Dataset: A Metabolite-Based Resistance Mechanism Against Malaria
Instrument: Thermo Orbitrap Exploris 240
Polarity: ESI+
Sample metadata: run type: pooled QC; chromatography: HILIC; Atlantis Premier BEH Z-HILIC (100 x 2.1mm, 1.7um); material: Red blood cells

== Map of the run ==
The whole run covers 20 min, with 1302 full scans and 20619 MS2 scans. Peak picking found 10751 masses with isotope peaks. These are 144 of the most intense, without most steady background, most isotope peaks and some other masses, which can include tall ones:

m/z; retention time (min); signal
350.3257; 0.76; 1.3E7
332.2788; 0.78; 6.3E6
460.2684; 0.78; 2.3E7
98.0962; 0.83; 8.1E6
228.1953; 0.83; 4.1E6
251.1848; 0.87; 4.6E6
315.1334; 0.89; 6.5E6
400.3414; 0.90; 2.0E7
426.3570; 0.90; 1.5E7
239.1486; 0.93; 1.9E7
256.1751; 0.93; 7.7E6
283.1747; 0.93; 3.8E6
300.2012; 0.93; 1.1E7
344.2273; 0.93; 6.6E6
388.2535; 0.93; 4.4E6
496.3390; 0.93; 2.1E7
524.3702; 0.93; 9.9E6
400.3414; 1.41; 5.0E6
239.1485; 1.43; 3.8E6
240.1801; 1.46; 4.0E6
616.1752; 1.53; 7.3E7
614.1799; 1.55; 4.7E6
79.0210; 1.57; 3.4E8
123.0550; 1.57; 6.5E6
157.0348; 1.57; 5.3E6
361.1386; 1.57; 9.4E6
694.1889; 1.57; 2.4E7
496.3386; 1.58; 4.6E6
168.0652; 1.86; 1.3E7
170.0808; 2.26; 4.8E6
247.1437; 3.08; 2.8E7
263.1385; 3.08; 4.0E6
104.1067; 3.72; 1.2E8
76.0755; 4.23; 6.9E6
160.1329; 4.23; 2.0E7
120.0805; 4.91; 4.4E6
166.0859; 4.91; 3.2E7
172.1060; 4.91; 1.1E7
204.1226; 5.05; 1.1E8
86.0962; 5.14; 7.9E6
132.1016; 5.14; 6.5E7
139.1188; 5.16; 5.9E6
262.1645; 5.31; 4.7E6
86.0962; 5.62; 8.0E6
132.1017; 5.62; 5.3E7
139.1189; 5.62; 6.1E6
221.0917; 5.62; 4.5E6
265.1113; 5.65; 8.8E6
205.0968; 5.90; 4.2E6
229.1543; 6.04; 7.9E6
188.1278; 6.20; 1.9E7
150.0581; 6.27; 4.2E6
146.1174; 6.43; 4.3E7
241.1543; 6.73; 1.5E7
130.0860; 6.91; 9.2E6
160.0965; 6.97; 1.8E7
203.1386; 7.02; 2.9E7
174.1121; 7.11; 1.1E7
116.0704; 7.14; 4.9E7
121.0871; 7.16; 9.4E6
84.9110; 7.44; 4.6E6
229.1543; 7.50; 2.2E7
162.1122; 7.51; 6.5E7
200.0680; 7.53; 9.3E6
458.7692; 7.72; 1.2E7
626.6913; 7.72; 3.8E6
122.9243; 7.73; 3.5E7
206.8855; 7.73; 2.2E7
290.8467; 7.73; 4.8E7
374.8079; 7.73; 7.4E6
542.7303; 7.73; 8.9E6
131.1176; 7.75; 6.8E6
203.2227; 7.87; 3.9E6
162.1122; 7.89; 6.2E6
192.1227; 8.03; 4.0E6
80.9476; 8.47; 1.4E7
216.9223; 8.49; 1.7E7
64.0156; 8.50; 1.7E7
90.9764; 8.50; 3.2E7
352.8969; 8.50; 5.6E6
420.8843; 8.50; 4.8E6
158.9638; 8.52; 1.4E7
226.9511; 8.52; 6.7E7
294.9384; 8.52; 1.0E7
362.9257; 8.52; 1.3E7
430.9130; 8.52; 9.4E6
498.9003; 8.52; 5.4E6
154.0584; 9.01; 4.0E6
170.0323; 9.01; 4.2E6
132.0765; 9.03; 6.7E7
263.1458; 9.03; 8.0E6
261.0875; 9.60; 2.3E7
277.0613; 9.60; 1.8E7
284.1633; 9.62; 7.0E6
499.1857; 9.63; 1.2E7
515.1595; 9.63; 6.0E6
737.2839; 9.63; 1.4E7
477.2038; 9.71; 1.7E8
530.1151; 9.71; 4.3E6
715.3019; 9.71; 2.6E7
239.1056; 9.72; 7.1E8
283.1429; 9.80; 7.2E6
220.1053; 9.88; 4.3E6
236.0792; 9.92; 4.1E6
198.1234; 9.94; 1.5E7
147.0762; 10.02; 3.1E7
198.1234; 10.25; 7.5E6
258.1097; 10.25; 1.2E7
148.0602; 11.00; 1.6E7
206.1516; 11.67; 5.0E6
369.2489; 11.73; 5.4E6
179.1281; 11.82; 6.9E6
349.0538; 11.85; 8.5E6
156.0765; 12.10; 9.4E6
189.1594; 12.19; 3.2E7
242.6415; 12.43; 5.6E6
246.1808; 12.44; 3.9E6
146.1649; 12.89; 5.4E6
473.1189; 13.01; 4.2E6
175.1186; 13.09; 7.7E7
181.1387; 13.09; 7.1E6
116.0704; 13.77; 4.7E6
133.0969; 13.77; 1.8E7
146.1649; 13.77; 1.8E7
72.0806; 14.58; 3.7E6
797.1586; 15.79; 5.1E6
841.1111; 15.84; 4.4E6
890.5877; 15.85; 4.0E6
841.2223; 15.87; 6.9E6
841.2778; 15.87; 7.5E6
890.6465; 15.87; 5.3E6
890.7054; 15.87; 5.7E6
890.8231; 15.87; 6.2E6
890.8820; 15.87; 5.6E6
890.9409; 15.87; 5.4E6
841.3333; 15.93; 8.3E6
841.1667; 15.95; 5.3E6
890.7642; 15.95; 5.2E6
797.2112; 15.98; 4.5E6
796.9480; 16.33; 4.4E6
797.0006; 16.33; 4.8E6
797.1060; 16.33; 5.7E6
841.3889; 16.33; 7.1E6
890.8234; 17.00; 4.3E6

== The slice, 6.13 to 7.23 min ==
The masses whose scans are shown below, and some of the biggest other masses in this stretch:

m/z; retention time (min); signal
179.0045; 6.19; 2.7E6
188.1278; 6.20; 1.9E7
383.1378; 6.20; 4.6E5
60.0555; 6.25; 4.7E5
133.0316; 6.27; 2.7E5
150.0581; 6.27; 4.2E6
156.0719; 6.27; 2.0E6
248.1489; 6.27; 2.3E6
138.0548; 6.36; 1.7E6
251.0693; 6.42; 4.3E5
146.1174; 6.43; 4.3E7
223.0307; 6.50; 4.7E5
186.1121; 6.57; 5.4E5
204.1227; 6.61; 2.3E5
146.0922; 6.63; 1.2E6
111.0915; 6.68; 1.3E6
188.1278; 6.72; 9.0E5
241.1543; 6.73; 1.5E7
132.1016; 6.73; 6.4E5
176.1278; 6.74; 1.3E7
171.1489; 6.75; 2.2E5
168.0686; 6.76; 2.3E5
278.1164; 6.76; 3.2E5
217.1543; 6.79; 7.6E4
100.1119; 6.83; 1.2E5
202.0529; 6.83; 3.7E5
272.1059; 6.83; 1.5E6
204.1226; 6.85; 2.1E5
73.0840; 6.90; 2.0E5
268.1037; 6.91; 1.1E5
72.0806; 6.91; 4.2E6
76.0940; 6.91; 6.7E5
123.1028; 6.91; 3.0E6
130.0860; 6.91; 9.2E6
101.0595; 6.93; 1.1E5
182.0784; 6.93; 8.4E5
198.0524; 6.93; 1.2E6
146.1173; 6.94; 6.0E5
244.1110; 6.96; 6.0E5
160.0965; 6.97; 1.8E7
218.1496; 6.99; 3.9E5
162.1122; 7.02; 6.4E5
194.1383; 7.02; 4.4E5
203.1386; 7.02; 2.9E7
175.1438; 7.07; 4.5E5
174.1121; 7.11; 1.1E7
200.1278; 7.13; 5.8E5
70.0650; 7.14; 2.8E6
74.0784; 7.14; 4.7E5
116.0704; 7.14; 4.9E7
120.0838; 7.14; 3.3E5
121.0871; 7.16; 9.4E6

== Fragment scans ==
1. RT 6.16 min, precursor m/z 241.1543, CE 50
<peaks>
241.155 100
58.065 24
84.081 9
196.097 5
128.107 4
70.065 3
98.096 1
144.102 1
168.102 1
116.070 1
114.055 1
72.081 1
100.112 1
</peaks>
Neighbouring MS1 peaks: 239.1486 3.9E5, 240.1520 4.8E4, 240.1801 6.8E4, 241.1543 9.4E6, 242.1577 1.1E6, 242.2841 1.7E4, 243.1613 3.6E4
Ion formula C12H21N2O3+; adduct and structure open. (p = 1.00).
Fragment ions: 241.155 = C12H21N2O3+ (precursor); 196.097 = C10H14NO3+ (loss of C2H7N); 144.102 = C7H14NO2+ (loss of C5H7NO); 128.107 = C7H14NO+; 98.096 = C6H12N+; 84.081 = C5H10N+; 70.065 = C4H8N+; 58.065 = C3H8N+

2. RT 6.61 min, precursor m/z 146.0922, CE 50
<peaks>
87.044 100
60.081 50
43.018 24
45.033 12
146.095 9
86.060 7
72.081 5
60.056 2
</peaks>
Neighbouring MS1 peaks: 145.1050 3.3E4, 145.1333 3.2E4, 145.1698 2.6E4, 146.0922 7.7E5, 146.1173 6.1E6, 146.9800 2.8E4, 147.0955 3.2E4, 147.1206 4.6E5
C5H11N3O2, [M+H]+: 4-guanidinobutanoic acid or an isomer (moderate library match). N=C(N)NCCCC(=O)O.
Fragment ions: 87.044 = C4H7O2+ (loss of CH5N3); 86.060 = C4H8NO+ (loss of CH4N2O); 72.081 = C4H10N+ (loss of CH2N2O2); 45.033 = C2H5O+; 43.018 = C2H3O+

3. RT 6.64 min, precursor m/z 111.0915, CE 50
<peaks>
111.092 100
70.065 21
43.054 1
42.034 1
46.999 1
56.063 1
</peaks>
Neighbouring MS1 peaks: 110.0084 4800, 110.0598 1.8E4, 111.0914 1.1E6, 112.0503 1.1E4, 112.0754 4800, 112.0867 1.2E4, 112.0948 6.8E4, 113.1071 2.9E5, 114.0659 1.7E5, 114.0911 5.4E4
Ion formula C6H11N2+; adduct and structure open. (p = 0.99).
Fragment ions: 111.092 = C6H11N2+ (precursor); 70.065 = C4H8N+ (loss of C2H3N); 43.054 = C3H7+ (loss of C3H4N2); 42.034 = C2H4N+ (loss of C4H7N)

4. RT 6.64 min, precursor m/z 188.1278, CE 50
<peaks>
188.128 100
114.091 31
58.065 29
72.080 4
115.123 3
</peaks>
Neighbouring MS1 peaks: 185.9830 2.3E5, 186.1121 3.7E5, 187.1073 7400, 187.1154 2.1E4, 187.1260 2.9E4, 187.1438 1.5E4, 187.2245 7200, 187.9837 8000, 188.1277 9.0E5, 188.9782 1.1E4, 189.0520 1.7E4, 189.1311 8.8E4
Ion formula C9H18NO3+; adduct and structure open. (p = 0.98).
Fragment ions: 188.128 = C9H18NO3+ (precursor); 114.091 = C6H12NO+ (loss of C3H6O2); 72.080 = C4H10N+; 58.065 = C3H8N+

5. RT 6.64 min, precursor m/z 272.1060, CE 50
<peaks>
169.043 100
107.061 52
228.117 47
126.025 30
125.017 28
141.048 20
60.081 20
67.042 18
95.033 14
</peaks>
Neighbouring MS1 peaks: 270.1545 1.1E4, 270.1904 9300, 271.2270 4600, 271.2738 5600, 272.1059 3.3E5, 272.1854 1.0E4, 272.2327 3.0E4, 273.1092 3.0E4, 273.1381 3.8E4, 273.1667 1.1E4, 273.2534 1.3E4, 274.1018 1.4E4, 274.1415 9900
Ion formula C11H18N3O3S+; adduct and structure open. (p = 1.00).
Fragment ions: 228.117 = C10H18N3OS+ (loss of CO2); 169.043 = C7H9N2OS+; 141.048 = C6H9N2S+; 126.025 = C5H6N2S+•; 125.017 = C5H5N2S+; 107.061 = C6H7N2+; 60.081 = C3H10N+

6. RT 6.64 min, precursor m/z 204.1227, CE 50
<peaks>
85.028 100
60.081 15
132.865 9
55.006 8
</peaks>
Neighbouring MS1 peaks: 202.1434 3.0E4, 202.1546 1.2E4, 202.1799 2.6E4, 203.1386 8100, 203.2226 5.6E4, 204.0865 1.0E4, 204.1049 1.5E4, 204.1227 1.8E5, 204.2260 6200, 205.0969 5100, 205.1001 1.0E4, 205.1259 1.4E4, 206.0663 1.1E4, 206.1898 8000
Ion formula C9H18NO4+; adduct and structure open. (p = 1.00).
Fragment ions: 85.028 = C4H5O2+; 60.081 = C3H10N+

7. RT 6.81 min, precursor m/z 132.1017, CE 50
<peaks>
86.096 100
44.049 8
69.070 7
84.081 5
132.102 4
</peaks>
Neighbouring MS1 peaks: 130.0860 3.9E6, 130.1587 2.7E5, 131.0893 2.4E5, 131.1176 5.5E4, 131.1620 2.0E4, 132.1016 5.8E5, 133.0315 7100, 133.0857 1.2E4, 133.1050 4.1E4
Ion formula C6H14NO2+; adduct and structure open. (p = 1.00).
Fragment ions: 132.102 = C6H14NO2+ (precursor); 86.096 = C5H12N+ (loss of CH2O2); 84.081 = C5H10N+ (loss of CH4O2); 69.070 = C5H9+ (loss of CH5NO2); 44.049 = C2H6N+ (loss of C4H8O2)

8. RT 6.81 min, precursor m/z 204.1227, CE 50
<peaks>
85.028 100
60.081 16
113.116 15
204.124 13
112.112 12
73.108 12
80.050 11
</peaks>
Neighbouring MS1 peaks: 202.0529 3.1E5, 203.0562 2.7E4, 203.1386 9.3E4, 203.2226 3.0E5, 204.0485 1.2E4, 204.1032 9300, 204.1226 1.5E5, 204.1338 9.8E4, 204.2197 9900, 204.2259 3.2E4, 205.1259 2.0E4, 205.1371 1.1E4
Ion formula C9H18NO4+; adduct and structure open. (p = 1.00).
Fragment ions: 204.124 = C9H18NO4+ (precursor); 112.112 = C7H14N+ (loss of C2H4O4); 85.028 = C4H5O2+; 80.050 = C5H6N+; 60.081 = C3H10N+

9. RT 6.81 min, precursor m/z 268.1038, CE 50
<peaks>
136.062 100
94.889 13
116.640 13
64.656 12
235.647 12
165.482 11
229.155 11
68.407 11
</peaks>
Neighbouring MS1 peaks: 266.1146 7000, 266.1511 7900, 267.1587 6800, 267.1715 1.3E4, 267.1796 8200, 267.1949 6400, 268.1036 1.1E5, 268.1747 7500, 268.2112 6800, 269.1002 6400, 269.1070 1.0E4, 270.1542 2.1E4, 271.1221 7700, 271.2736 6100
Ion formula probably C10H14N5O4+. (p = 0.85).
Candidates for C10H13N5O4 [M+H]+, with the chance of each: 2-(hydroxymethyl)-5-(2-imino-1H-purin-9-yl)oxolane-3,4-diol, N=c1nc2c(c[nH]1)ncn2C1OC(CO)C(O)C1O 15%; Adenosine, Nc1ncnc2c1ncn2C1OC(CO)C(O)C1O 5%; 2-(6-aminopurin-9-yl)oxane-3,4,5-triol, Nc1ncnc2c1ncn2C1OCC(O)C(O)C1O 4%; something else 76%
Fragment ions: 136.062 = C5H6N5+

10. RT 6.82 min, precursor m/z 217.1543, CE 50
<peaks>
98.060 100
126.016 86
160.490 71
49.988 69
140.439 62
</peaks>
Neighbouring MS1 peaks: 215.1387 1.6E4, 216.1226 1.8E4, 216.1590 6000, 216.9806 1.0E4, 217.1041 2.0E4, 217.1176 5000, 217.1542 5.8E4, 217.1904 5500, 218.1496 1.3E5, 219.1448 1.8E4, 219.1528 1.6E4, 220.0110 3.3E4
Ion formula probably C10H21N2O3+. Much of the strong signal is not assigned to this ion.

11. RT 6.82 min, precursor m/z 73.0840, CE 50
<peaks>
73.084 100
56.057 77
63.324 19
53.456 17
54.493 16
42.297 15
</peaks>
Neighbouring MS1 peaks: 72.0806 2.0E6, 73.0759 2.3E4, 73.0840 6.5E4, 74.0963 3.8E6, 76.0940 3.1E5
Ion formula C4H10N+; adduct and structure open. The selected precursor is its M+1 isotope peak.

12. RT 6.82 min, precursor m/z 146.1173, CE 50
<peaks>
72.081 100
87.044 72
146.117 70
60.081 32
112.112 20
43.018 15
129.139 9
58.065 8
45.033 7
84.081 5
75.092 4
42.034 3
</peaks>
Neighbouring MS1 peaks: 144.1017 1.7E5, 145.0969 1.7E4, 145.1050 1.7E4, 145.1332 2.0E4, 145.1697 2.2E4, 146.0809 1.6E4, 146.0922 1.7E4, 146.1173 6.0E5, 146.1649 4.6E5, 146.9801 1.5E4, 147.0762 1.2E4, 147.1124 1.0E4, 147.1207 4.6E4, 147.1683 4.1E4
Ion formula C7H16NO2+; adduct and structure open. (p = 1.00).
Fragment ions: 146.117 = C7H16NO2+ (precursor); 87.044 = C4H7O2+ (loss of C3H9N); 84.081 = C5H10N+ (loss of C2H6O2); 72.081 = C4H10N+ (loss of C3H6O2); 60.081 = C3H10N+ (loss of C4H6O2); 58.065 = C3H8N+ (loss of C4H8O2); 45.033 = C2H5O+; 43.018 = C2H3O+

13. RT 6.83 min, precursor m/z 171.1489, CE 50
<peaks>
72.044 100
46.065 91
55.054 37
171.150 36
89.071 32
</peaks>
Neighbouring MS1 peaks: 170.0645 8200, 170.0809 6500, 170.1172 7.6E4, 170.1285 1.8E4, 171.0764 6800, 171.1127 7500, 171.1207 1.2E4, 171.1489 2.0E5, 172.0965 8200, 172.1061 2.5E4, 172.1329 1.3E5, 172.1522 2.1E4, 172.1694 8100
C9H19N2O+; most likely C9H18N2O as [M+H]+. No structure assigned. (p = 0.99). Class: Organic carbonic acids and derivatives.
Candidates for C9H18N2O [M+H]+, with the chance of each: 3-Cyclohexyl-1,1-dimethylurea, CN(C)C(=O)NC1CCCCC1 31%; something else 69%
Fragment ions: 171.150 = C9H19N2O+ (precursor); 89.071 = C3H9N2O+ (loss of C6H10); 72.044 = C3H6NO+ (loss of C6H13N); 55.054 = C4H7+; 46.065 = C2H8N+

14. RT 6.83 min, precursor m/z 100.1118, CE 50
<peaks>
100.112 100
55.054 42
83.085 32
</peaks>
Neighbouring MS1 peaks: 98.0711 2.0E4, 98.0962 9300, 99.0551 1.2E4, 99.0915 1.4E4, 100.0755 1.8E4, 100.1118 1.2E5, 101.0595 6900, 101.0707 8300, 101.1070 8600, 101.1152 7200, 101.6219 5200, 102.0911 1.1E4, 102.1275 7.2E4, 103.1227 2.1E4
Ion formula C6H14N+; adduct and structure open. (p = 1.00).
Fragment ions: 100.112 = C6H14N+ (precursor); 83.085 = C6H11+ (loss of NH3); 55.054 = C4H7+ (loss of C2H7N)

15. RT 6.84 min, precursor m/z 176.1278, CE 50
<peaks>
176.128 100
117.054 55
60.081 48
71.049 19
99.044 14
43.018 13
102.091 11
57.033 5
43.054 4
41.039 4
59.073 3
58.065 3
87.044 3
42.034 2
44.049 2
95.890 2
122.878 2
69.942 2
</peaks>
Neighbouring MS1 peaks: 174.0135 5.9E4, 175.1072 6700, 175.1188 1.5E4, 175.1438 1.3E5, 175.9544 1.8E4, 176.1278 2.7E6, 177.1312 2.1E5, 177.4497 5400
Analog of Carnitine (C[N+](C)(C)CC(O)CC(=O)[O-]); mass difference +14.0157, +CH2. Likely C8H17NO3, observed as [M+H]+. Suggests one more CH2 (methylated form or homolog).
Fragment ions: 176.128 = C8H18NO3+ (precursor); 117.054 = C5H9O3+ (loss of C3H9N); 102.091 = C5H12NO+ (loss of C3H6O2); 99.044 = C5H7O2+; 71.049 = C4H7O+; 60.081 = C3H10N+; 58.065 = C3H8N+; 57.033 = C3H5O+; 43.054 = C3H7+; 43.018 = C2H3O+; 41.039 = C3H5+

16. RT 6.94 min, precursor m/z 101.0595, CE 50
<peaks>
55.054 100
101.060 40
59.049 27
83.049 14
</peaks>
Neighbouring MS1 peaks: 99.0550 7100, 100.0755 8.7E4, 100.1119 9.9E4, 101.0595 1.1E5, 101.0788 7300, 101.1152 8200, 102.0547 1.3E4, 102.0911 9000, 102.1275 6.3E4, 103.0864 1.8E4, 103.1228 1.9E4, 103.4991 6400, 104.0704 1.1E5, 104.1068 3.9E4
C5H9O2+; most likely C5H8O2 as [M+H]+. No structure assigned. (p = 0.96).
Candidates for C5H8O2 [M+H]+, with the chance of each: 5-valerolactone, O=C1CCCCO1 47%; pent-2-enoic acid, CCC=CC(=O)O 9%; 4-ethyloxetan-2-one, CCC1CC(=O)O1 5%; something else 39%
Fragment ions: 101.060 = C5H9O2+ (precursor); 83.049 = C5H7O+ (loss of H2O); 59.049 = C3H7O+ (loss of C2H2O); 55.054 = C4H7+ (loss of CH2O2)

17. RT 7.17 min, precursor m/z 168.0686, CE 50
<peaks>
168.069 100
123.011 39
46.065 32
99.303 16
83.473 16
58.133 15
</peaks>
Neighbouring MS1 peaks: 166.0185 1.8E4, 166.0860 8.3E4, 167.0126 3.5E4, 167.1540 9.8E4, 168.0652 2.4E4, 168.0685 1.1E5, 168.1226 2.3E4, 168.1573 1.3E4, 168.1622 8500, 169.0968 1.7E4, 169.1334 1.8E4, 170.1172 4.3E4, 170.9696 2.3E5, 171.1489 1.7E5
Tentatively 3-(dimethylamino)propane-1-sulfonic acid, CN(C)CCCS(=O)(=O)O (C5H13NO3S, [M+H]+). A better scan would help confirm this. (p = 0.63).
Candidates for C5H13NO3S [M+H]+, with the chance of each: 3-(dimethylamino)propane-1-sulfonic acid, CN(C)CCCS(=O)(=O)O 63%; something else 37%
Fragment ions: 168.069 = C5H14NO3S+ (precursor); 123.011 = C3H7O3S+ (loss of C2H7N); 46.065 = C2H8N+

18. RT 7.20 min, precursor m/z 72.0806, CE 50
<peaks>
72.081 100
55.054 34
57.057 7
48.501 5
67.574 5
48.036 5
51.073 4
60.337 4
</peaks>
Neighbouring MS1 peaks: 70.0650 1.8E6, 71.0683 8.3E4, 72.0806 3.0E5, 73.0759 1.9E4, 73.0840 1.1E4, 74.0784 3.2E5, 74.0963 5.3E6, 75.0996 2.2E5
Ion formula C4H10N+; adduct and structure open. (p = 1.00).
Fragment ions: 72.081 = C4H10N+ (precursor); 55.054 = C4H7+ (loss of NH3)

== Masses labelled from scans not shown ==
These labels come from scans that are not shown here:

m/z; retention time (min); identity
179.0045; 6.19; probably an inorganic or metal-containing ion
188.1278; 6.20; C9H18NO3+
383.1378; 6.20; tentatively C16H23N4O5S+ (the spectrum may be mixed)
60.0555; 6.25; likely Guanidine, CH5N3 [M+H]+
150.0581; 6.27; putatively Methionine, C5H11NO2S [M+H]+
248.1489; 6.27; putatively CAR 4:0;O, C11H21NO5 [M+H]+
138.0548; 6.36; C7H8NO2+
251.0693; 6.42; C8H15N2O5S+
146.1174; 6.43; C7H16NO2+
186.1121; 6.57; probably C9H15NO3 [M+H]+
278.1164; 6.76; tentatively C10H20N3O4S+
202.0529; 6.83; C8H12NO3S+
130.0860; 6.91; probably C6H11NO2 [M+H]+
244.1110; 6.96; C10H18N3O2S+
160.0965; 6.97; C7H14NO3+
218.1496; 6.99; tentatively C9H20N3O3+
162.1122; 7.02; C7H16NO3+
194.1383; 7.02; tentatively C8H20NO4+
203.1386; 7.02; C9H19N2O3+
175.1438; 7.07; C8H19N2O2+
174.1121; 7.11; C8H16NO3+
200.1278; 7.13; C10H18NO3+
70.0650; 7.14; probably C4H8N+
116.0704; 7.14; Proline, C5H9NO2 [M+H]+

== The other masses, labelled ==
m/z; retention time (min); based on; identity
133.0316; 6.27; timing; probably [M+H-NH3]+ of the molecule that gives 150.0581 (putatively Methionine)
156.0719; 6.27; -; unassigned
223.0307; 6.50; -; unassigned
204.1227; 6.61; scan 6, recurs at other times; C9H18NO4+ (perhaps background, or a peak's tail)
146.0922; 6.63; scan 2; tentatively 4-guanidinobutanoic acid or an isomer, C5H11N3O2 [M+H]+
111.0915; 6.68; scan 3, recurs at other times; C6H11N2+ (perhaps background, or a peak's tail)
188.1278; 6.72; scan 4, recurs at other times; C9H18NO3+ (perhaps background, or a peak's tail)
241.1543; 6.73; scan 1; C12H21N2O3+
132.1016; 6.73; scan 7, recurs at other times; C6H14NO2+ (perhaps background, or a peak's tail)
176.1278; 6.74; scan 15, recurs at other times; probably C8H17NO3 [M+H]+ (perhaps background, or a peak's tail)
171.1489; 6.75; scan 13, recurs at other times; probably C9H18N2O [M+H]+ (perhaps background, or a peak's tail)
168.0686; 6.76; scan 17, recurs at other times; tentatively 3-(dimethylamino)propane-1-sulfonic acid, C5H13NO3S [M+H]+, usually a lab contaminant (perhaps background, or a peak's tail)
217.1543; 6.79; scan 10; tentatively C10H21N2O3+ (the spectrum may be mixed)
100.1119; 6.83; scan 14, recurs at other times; C6H14N+ (perhaps background, or a peak's tail)
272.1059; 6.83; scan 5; C11H18N3O3S+
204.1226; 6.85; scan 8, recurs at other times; C9H18NO4+ (perhaps background, or a peak's tail)
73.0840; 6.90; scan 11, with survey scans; probably an isotope peak of 72.0806
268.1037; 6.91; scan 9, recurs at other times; tentatively C10H14N5O4+ (perhaps background, or a peak's tail)
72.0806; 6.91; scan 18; C4H10N+
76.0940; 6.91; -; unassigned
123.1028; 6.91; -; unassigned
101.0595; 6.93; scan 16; probably C5H8O2 [M+H]+
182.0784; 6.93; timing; probably [M+Na]+ of the molecule that gives 160.0965 (C7H13NO3)
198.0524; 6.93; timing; probably [M+K]+ of the molecule that gives 160.0965 (C7H13NO3)
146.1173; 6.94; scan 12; C7H16NO2+
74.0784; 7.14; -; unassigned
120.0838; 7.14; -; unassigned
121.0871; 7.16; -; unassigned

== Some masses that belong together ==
- At 6.27 min, 2 masses probably come from one molecule, putatively Methionine (C5H11NO2S): 150.0581 [M+H]+ and 133.0316 [M+H-NH3]+.
- At 6.97 min, 3 masses probably come from one molecule, C7H13NO3: 160.0965 [M+H]+, 182.0784 [M+Na]+ and 198.0524 [M+K]+.